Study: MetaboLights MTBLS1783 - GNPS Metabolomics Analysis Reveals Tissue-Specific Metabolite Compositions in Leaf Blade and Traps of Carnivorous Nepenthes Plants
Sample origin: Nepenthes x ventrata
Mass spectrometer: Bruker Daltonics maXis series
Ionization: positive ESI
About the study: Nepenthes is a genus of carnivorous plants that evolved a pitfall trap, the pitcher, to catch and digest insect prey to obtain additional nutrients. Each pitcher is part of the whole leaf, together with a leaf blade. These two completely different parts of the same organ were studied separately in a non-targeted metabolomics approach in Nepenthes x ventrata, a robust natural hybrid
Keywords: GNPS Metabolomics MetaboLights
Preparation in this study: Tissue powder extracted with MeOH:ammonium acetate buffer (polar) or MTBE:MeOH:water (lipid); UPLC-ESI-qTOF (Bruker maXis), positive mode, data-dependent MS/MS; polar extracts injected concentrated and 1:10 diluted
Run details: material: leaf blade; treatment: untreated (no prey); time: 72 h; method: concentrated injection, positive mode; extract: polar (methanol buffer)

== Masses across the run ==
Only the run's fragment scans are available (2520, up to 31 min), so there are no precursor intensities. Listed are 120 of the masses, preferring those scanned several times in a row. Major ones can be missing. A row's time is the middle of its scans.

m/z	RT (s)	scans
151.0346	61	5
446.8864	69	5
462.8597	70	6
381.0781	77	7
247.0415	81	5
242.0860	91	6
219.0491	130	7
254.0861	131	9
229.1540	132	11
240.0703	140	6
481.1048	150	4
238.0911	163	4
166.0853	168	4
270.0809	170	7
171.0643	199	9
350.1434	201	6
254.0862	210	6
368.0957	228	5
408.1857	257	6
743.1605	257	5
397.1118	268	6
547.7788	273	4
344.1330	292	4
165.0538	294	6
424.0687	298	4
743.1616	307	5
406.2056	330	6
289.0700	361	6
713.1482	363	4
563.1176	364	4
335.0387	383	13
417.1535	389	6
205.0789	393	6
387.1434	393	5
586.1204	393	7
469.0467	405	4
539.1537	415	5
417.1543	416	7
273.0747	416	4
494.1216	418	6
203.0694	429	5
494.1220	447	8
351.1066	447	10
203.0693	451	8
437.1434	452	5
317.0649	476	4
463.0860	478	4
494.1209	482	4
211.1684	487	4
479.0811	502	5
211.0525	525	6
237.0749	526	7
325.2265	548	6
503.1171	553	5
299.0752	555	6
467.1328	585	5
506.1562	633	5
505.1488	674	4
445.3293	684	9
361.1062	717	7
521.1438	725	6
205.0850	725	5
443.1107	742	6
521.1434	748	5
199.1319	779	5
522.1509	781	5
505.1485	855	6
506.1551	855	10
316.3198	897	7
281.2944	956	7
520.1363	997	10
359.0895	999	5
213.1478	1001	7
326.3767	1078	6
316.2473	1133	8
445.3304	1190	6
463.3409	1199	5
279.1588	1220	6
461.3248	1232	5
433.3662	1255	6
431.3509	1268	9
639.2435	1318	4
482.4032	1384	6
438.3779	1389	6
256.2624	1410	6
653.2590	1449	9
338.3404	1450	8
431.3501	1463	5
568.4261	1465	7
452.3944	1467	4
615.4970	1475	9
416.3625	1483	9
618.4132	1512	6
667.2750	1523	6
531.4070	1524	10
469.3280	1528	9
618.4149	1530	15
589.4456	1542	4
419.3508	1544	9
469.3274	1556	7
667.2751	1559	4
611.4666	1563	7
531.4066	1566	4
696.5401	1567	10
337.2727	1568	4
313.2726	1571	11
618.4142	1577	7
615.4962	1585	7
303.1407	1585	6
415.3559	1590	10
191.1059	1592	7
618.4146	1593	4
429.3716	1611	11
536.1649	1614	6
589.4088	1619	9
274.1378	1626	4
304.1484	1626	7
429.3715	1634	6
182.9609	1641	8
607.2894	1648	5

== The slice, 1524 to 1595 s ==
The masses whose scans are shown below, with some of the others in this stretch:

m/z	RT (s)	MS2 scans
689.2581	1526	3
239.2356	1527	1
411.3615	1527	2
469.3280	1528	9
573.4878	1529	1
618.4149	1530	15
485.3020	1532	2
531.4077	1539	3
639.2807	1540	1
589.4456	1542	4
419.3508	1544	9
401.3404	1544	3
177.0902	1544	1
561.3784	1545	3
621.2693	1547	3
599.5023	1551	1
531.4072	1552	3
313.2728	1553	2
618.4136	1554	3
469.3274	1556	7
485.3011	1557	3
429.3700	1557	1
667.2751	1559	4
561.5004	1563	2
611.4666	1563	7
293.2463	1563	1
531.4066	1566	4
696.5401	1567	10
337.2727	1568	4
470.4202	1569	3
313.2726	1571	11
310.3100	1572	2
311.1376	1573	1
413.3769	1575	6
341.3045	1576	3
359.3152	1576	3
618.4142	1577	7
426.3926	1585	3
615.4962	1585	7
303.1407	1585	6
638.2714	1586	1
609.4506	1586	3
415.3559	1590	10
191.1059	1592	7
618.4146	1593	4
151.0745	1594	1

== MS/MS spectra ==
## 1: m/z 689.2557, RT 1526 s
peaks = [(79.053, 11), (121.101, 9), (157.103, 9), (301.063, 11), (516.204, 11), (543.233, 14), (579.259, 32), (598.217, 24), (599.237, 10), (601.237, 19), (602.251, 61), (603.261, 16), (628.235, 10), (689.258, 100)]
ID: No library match. Formula: undetermined. By mass alone: 121.101 C9H13+.

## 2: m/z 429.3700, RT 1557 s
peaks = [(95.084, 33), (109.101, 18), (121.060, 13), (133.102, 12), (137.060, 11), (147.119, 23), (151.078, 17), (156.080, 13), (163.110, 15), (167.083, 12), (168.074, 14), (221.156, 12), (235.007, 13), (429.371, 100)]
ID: Ion formula probably C29H49O2+.

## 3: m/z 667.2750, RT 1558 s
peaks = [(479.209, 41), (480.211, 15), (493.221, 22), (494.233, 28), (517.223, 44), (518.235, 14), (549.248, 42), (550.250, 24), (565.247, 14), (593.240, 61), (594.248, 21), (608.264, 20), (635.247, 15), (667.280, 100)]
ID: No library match. Formula: undetermined. Losses from the precursor: CH4O to 635.247.

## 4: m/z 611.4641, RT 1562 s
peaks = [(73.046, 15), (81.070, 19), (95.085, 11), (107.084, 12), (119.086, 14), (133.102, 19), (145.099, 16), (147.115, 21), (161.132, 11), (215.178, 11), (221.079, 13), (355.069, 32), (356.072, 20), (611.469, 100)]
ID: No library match. Formula: undetermined. By mass alone: 161.132 C12H17+, 119.086 C9H11+, 81.070 C6H9+.

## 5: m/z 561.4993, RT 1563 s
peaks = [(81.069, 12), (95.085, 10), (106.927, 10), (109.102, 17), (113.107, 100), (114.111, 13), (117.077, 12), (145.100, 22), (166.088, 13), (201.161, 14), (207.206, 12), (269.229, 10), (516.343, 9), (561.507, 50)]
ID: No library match. Formula: undetermined. By mass alone: 145.100 C11H13+, 113.107 C6H13N2+, 95.085 C7H11+, 81.069 C6H9+.

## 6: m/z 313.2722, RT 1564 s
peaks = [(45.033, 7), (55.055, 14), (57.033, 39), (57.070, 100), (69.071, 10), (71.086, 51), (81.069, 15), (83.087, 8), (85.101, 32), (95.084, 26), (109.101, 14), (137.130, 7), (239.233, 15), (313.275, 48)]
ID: Likely the lipid MG 16:0 (C19H38O4, [M+H-H2O]+).
Annotated peaks:
- 313.275: C19H37O3+ precursor
- 109.101: C8H13+
- 95.084: C7H11+
- 85.101: C6H13+
- 81.069: C6H9+
- 71.086: C5H11+
- 57.070: C4H9+
- 57.033: C3H5O+
- 55.055: C4H7+
- 45.033: C2H5O+

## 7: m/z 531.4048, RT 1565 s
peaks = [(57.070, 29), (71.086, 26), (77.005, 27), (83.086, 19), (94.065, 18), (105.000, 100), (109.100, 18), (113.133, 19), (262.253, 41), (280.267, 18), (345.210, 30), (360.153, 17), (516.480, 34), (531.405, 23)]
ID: Likely Didodecyl 3,3'-sulphinylbispropionate, CCCCCCCCCCCCOC(=O)CC[S+]([O-])CCC(=O)OCCCCCCCCCCCC or a close isomer (C30H58O5S, [M+H]+).
Annotated peaks:
- 531.405: C30H59O5S+ precursor
- 345.210: C18H33O4S+
- 113.133: C8H17+
- 109.100: C8H13+
- 105.000: C3H5O2S+
- 83.086: C6H11+
- 77.005: C2H5OS+
- 71.086: C5H11+
- 57.070: C4H9+

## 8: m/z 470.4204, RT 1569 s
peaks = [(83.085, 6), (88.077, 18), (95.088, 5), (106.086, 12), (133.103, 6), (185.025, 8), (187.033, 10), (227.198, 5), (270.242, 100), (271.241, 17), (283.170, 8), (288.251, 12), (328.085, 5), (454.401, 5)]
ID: Ion formula probably C28H56NO4+.
Annotated peaks:
- 288.251: C16H34NO3+
- 270.242: C16H32NO2+
- 227.198: C14H27O2+
- 106.086: C4H12NO2+
- 88.077: C4H10NO+
- 83.085: C6H11+

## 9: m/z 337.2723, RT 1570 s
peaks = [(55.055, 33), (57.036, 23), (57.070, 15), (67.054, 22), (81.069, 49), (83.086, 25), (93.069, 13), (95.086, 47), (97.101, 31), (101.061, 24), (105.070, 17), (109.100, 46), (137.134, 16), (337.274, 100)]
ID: Tentatively the lipid MG 18:2 (C21H38O4, [M+H-H2O]+).
Annotated peaks:
- 337.274: C21H37O3+ precursor
- 109.100: C8H13+
- 105.070: C8H9+
- 97.101: C7H13+
- 95.086: C7H11+
- 93.069: C7H9+
- 83.086: C6H11+
- 81.069: C6H9+
- 67.054: C5H7+
- 57.070: C4H9+
- 55.055: C4H7+

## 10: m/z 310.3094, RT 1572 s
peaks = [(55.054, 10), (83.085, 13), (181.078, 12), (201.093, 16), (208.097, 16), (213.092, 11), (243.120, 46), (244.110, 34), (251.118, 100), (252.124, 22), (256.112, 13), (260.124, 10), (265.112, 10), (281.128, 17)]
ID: Ion formula probably C20H40NO+. A better scan would help confirm this. Some main peaks are unassigned, so the spectrum may be mixed.

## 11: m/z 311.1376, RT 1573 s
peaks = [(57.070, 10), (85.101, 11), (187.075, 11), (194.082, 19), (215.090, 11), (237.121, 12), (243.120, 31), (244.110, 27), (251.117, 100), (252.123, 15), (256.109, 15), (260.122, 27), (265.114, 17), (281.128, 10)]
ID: Tentatively Orantinib, Cc1[nH]c(C=C2C(O)=Nc3ccccc32)c(C)c1CCC(=O)O or a related isomer (C18H18N2O3, [M+H]+).
Annotated peaks:
- 281.128: C17H17N2O2+ loss of CH2O
- 256.109: C16H16O3+•
- 251.117: C16H15N2O+ loss of C2H4O2
- 194.082: C10H12NO3+
- 187.075: C12H11O2+
- 85.101: C6H13+
- 57.070: C4H9+
Possible structures for C18H18N2O3 [M+H]+ (probability):
- Orantinib, Cc1[nH]c(C=C2C(O)=Nc3ccccc32)c(C)c1CCC(=O)O (0.48)
- something else (0.52)

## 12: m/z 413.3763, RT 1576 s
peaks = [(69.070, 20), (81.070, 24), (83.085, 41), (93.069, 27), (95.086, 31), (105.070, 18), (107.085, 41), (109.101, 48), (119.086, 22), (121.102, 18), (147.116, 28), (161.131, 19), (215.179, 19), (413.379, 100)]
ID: Likely formula C29H48O ([M+H]+, ion C29H49O+).
Annotated peaks:
- 413.379: C29H49O+ precursor
- 215.179: C16H23+
- 161.131: C12H17+
- 147.116: C11H15+
- 119.086: C9H11+
- 109.101: C8H13+
- 107.085: C8H11+
- 105.070: C8H9+
- 95.086: C7H11+
- 93.069: C7H9+
- 83.085: C6H11+
- 81.070: C6H9+
- 69.070: C5H9+

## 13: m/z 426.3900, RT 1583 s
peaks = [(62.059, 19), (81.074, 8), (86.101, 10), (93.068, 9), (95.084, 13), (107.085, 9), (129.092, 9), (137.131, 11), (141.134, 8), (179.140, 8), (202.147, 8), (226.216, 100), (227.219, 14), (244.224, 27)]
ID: Likely formula C26H51NO3 ([M+H]+, ion C26H52NO3+). A better scan would help confirm this.
Annotated peaks:
- 226.216: C14H28NO+
- 137.131: C10H17+
- 129.092: C7H13O2+
- 107.085: C8H11+
- 95.084: C7H11+
- 62.059: C2H8NO+

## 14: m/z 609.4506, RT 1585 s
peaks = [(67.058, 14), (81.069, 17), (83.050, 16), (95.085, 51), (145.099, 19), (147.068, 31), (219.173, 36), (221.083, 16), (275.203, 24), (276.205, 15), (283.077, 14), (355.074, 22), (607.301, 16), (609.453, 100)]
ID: Ion formula probably C39H61O5+. A better scan would help confirm this.

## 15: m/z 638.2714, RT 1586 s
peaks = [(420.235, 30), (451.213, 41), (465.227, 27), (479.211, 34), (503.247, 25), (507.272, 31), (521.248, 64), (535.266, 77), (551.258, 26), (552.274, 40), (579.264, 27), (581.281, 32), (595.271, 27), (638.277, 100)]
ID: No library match. Formula: undetermined. Losses from the precursor: C3H2O3 to 552.274.

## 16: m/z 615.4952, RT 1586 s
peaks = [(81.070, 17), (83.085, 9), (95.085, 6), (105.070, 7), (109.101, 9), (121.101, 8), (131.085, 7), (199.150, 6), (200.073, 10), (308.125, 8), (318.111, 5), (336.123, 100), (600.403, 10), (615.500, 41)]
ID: Composition C39H67O5+; not identified further. A better scan would help confirm this. Some main peaks are unassigned, so the spectrum may be mixed.

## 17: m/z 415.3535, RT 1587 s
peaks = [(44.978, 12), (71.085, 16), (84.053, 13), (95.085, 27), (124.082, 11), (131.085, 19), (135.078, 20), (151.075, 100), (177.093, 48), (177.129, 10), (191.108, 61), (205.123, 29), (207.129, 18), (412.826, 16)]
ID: Composition C28H47O2+; not identified further. A better scan would help confirm this.

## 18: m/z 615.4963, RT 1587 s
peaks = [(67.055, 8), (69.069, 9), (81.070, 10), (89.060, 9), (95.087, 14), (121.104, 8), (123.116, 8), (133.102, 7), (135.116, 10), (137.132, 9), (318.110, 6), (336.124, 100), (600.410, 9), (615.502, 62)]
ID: Ion formula probably C39H67O5+. Some main peaks are unassigned, so the spectrum may be mixed.

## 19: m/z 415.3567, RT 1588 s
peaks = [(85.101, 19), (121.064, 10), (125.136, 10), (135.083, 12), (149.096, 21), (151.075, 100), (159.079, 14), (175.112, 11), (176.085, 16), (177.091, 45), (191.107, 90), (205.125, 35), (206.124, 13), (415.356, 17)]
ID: Ion formula probably C28H47O2+.
Annotated peaks:
- 415.356: C28H47O2+ precursor
- 191.107: C12H15O2+
- 177.091: C11H13O2+
- 175.112: C12H15O+
- 159.079: C11H11O+
- 151.075: C9H11O2+
- 149.096: C10H13O+
- 121.064: C8H9O+
- 85.101: C6H13+
Possible structures for C28H46O2 [M+H]+ (probability):
- CC(=CCC1=CC(=O)C(C)=C(C)C1=O)CCCC(C)CCCC(C)CCCC(C)C (0.14)
- CC(C)=CCCC(C)CCCC(C)CCCC1(C)CCc2cc(O)c(C)c(C)c2O1 (0.08)
- something else (0.78)

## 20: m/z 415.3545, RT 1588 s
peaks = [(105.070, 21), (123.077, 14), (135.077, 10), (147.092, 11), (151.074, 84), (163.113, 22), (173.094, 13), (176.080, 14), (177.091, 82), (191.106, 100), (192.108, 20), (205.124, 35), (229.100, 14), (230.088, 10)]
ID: Composition C28H47O2+; not identified further. A better scan would help confirm this.
Annotated peaks:
- 191.106: C12H15O2+
- 177.091: C11H13O2+
- 151.074: C9H11O2+
- 105.070: C8H9+
Possible structures for C28H46O2 [M+H]+ (probability):
- dehydro-gamma-tocopherol, Cc1c(O)cc2c(c1C)OC(C)(CCCC(C)CCCC(C)CCCC(C)C)C=C2 (0.11)
- CC(=CCCC1(C)CCc2cc(O)c(C)c(C)c2O1)CCCC(C)CCCC(C)C (0.10)
- CC(C)=CCCC(C)CCCC(C)CCCC1(C)CCc2cc(O)c(C)c(C)c2O1 (0.09)
- CC(=CCCC(C)CCCC1(C)CCc2cc(O)c(C)c(C)c2O1)CCCC(C)C (0.07)
- CC(=CCCC(C)CCCC1(C)CCc2c(C)c(O)cc(C)c2O1)CCCC(C)C (0.05)
- something else (0.58)

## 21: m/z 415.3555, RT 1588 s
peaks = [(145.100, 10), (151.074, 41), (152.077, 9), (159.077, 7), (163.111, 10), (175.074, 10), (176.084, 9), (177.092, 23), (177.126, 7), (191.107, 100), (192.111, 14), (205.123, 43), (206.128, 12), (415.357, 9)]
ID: Ion formula probably C28H47O2+.
Annotated peaks:
- 415.357: C28H47O2+ precursor
- 205.123: C13H17O2+
- 191.107: C12H15O2+
- 177.126: C12H17O+
- 175.074: C11H11O2+
- 163.111: C11H15O+
- 151.074: C9H11O2+
- 145.100: C11H13+
Possible structures for C28H46O2 [M+H]+ (probability):
- CC(=CCC1=CC(=O)C(C)=C(C)C1=O)CCCC(C)CCCC(C)CCCC(C)C (0.15)
- CC(C)=CCCC(C)CCCC(C)CCCC1(C)CCc2cc(O)c(C)c(C)c2O1 (0.08)
- something else (0.77)

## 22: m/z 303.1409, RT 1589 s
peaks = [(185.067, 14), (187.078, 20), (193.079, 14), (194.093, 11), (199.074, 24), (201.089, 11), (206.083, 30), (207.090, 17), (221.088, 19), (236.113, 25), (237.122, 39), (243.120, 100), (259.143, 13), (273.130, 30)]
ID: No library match. Formula: undetermined. Losses from the precursor: CH2O to 273.130, C2H4O2 to 243.120.

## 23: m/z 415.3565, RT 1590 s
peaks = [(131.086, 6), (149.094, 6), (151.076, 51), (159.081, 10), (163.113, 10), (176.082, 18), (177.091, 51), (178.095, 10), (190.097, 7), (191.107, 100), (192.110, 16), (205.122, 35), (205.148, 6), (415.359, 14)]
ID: Ion formula probably C28H47O2+.
Annotated peaks:
- 415.359: C28H47O2+ precursor
- 205.122: C13H17O2+
- 191.107: C12H15O2+
- 177.091: C11H13O2+
- 176.082: C11H12O2+•
- 159.081: C11H11O+
- 151.076: C9H11O2+
- 131.086: C10H11+
Possible structures for C28H46O2 [M+H]+ (probability):
- CC(=CCC1=CC(=O)C(C)=C(C)C1=O)CCCC(C)CCCC(C)CCCC(C)C (0.15)
- CC(C)=CCCC(C)CCCC(C)CCCC1(C)CCc2cc(O)c(C)c(C)c2O1 (0.08)
- something else (0.77)

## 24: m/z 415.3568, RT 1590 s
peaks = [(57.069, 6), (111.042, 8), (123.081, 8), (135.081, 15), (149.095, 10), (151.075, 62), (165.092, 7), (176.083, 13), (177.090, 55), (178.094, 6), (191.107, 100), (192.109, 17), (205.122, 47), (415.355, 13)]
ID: Ion formula probably C28H47O2+.
Annotated peaks:
- 415.355: C28H47O2+ precursor
- 205.122: C13H17O2+
- 191.107: C12H15O2+
- 177.090: C11H13O2+
- 176.083: C11H12O2+•
- 151.075: C9H11O2+
- 149.095: C10H13O+
- 135.081: C9H11O+
- 123.081: C8H11O+
- 111.042: C6H7O2+
- 57.069: C4H9+
Possible structures for C28H46O2 [M+H]+ (probability):
- CC(=CCC1=CC(=O)C(C)=C(C)C1=O)CCCC(C)CCCC(C)CCCC(C)C (0.15)
- CC(C)=CCCC(C)CCCC(C)CCCC1(C)CCc2cc(O)c(C)c(C)c2O1 (0.08)
- something else (0.77)

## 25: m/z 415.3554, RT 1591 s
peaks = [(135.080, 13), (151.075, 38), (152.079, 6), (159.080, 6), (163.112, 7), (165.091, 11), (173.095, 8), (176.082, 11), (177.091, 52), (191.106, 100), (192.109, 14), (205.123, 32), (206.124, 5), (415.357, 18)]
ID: Ion formula probably C28H47O2+.
Annotated peaks:
- 415.357: C28H47O2+ precursor
- 205.123: C13H17O2+
- 191.106: C12H15O2+
- 177.091: C11H13O2+
- 176.082: C11H12O2+•
- 173.095: C12H13O+
- 165.091: C10H13O2+
- 163.112: C11H15O+
- 159.080: C11H11O+
- 151.075: C9H11O2+
- 135.080: C9H11O+
Possible structures for C28H46O2 [M+H]+ (probability):
- CC(=CCC1=CC(=O)C(C)=C(C)C1=O)CCCC(C)CCCC(C)CCCC(C)C (0.15)
- CC(C)=CCCC(C)CCCC(C)CCCC1(C)CCc2cc(O)c(C)c(C)c2O1 (0.08)
- something else (0.77)

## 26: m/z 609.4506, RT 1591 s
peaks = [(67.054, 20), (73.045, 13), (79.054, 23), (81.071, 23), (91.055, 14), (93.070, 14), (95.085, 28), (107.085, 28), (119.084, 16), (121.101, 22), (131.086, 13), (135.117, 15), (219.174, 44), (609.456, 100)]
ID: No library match. Ranked ion formulas (unconfirmed): C39H61O5+ 0.39. By mass alone: 135.117 C10H15+, 131.086 C10H11+, 121.101 C9H13+, 107.085 C8H11+, 95.085 C7H11+, 93.070 C7H9+, 91.055 C7H7+, 81.071 C6H9+, 79.054 C6H7+, 67.054 C5H7+.

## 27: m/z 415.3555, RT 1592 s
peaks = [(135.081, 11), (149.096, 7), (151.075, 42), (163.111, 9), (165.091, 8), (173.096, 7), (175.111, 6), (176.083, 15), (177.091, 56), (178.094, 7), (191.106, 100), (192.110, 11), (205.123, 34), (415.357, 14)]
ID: Ion formula probably C28H47O2+.
Annotated peaks:
- 415.357: C28H47O2+ precursor
- 205.123: C13H17O2+
- 191.106: C12H15O2+
- 177.091: C11H13O2+
- 176.083: C11H12O2+•
- 175.111: C12H15O+
- 173.096: C12H13O+
- 165.091: C10H13O2+
- 163.111: C11H15O+
- 151.075: C9H11O2+
- 149.096: C10H13O+
- 135.081: C9H11O+
Possible structures for C28H46O2 [M+H]+ (probability):
- CC(=CCC1=CC(=O)C(C)=C(C)C1=O)CCCC(C)CCCC(C)CCCC(C)C (0.16)
- CC(C)=CCCC(C)CCCC(C)CCCC1(C)CCc2cc(O)c(C)c(C)c2O1 (0.08)
- something else (0.76)

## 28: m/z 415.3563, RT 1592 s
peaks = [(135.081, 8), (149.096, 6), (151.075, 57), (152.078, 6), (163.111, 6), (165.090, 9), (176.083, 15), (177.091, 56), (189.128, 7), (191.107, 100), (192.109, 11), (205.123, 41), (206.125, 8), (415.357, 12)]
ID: Ion formula probably C28H47O2+.
Annotated peaks:
- 415.357: C28H47O2+ precursor
- 205.123: C13H17O2+
- 191.107: C12H15O2+
- 189.128: C13H17O+
- 177.091: C11H13O2+
- 176.083: C11H12O2+•
- 165.090: C10H13O2+
- 163.111: C11H15O+
- 151.075: C9H11O2+
- 149.096: C10H13O+
- 135.081: C9H11O+
Possible structures for C28H46O2 [M+H]+ (probability):
- CC(=CCC1=CC(=O)C(C)=C(C)C1=O)CCCC(C)CCCC(C)CCCC(C)C (0.16)
- CC(C)=CCCC(C)CCCC(C)CCCC1(C)CCc2cc(O)c(C)c(C)c2O1 (0.08)
- something else (0.76)

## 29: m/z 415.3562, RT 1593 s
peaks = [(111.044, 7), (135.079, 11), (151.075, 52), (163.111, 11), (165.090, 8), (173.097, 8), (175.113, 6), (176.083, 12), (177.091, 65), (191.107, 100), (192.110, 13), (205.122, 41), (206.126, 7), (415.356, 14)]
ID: Ion formula probably C28H47O2+.
Annotated peaks:
- 415.356: C28H47O2+ precursor
- 205.122: C13H17O2+
- 191.107: C12H15O2+
- 177.091: C11H13O2+
- 176.083: C11H12O2+•
- 173.097: C12H13O+
- 165.090: C10H13O2+
- 163.111: C11H15O+
- 151.075: C9H11O2+
- 135.079: C9H11O+
- 111.044: C6H7O2+
Possible structures for C28H46O2 [M+H]+ (probability):
- CC(=CCC1=CC(=O)C(C)=C(C)C1=O)CCCC(C)CCCC(C)CCCC(C)C (0.16)
- CC(C)=CCCC(C)CCCC(C)CCCC1(C)CCc2cc(O)c(C)c(C)c2O1 (0.08)
- something else (0.76)

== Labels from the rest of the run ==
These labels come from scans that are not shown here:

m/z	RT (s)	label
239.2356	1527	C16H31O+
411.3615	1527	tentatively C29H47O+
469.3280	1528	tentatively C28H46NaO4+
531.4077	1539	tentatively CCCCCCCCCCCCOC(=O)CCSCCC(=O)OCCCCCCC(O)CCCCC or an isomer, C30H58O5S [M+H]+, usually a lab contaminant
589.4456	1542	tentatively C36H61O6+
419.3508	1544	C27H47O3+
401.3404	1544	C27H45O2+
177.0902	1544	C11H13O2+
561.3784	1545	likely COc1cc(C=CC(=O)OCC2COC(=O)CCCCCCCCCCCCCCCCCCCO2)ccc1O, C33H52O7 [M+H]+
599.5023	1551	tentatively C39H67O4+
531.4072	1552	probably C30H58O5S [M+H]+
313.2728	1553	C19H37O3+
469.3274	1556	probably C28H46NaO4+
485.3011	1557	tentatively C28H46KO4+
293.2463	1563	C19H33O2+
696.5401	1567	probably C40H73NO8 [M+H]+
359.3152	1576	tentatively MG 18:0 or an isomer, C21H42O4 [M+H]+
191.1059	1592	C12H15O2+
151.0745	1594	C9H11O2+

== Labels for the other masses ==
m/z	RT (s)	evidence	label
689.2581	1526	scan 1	unassigned
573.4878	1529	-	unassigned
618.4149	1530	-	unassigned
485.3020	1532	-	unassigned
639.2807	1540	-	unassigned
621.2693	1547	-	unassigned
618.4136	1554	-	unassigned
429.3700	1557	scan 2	tentatively C29H49O2+
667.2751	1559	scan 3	unassigned
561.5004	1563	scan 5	unassigned
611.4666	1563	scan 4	unassigned
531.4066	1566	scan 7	likely Didodecyl 3,3'-sulphinylbispropionate or an isomer, C30H58O5S [M+H]+, usually a lab contaminant
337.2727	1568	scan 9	tentatively MG 18:2, C21H38O4 [M+H-H2O]+
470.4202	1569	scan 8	tentatively C28H56NO4+
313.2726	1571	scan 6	likely MG 16:0, C19H38O4 [M+H-H2O]+
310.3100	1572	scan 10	tentatively C20H40NO+ (the spectrum may be mixed)
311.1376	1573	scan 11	tentatively Orantinib or an isomer, C18H18N2O3 [M+H]+
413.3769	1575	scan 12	probably C29H48O [M+H]+
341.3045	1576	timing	probably [M+H-H2O]+ of the molecule that gives 359.3152 (tentatively MG 18:0 or an isomer)
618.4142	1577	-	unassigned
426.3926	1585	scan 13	probably C26H51NO3 [M+H]+
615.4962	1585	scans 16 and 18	probably C39H67O5+ (the spectrum may be mixed)
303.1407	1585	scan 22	unassigned
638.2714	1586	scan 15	unassigned
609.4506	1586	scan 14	tentatively C39H61O5+
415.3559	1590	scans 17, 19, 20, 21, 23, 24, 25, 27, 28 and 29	probably C28H47O2+
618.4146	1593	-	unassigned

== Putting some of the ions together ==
- At 1576 s, 2 masses probably come from one molecule, tentatively MG 18:0 or an isomer (C21H42O4): 359.3152 [M+H]+ and 341.3045 [M+H-H2O]+.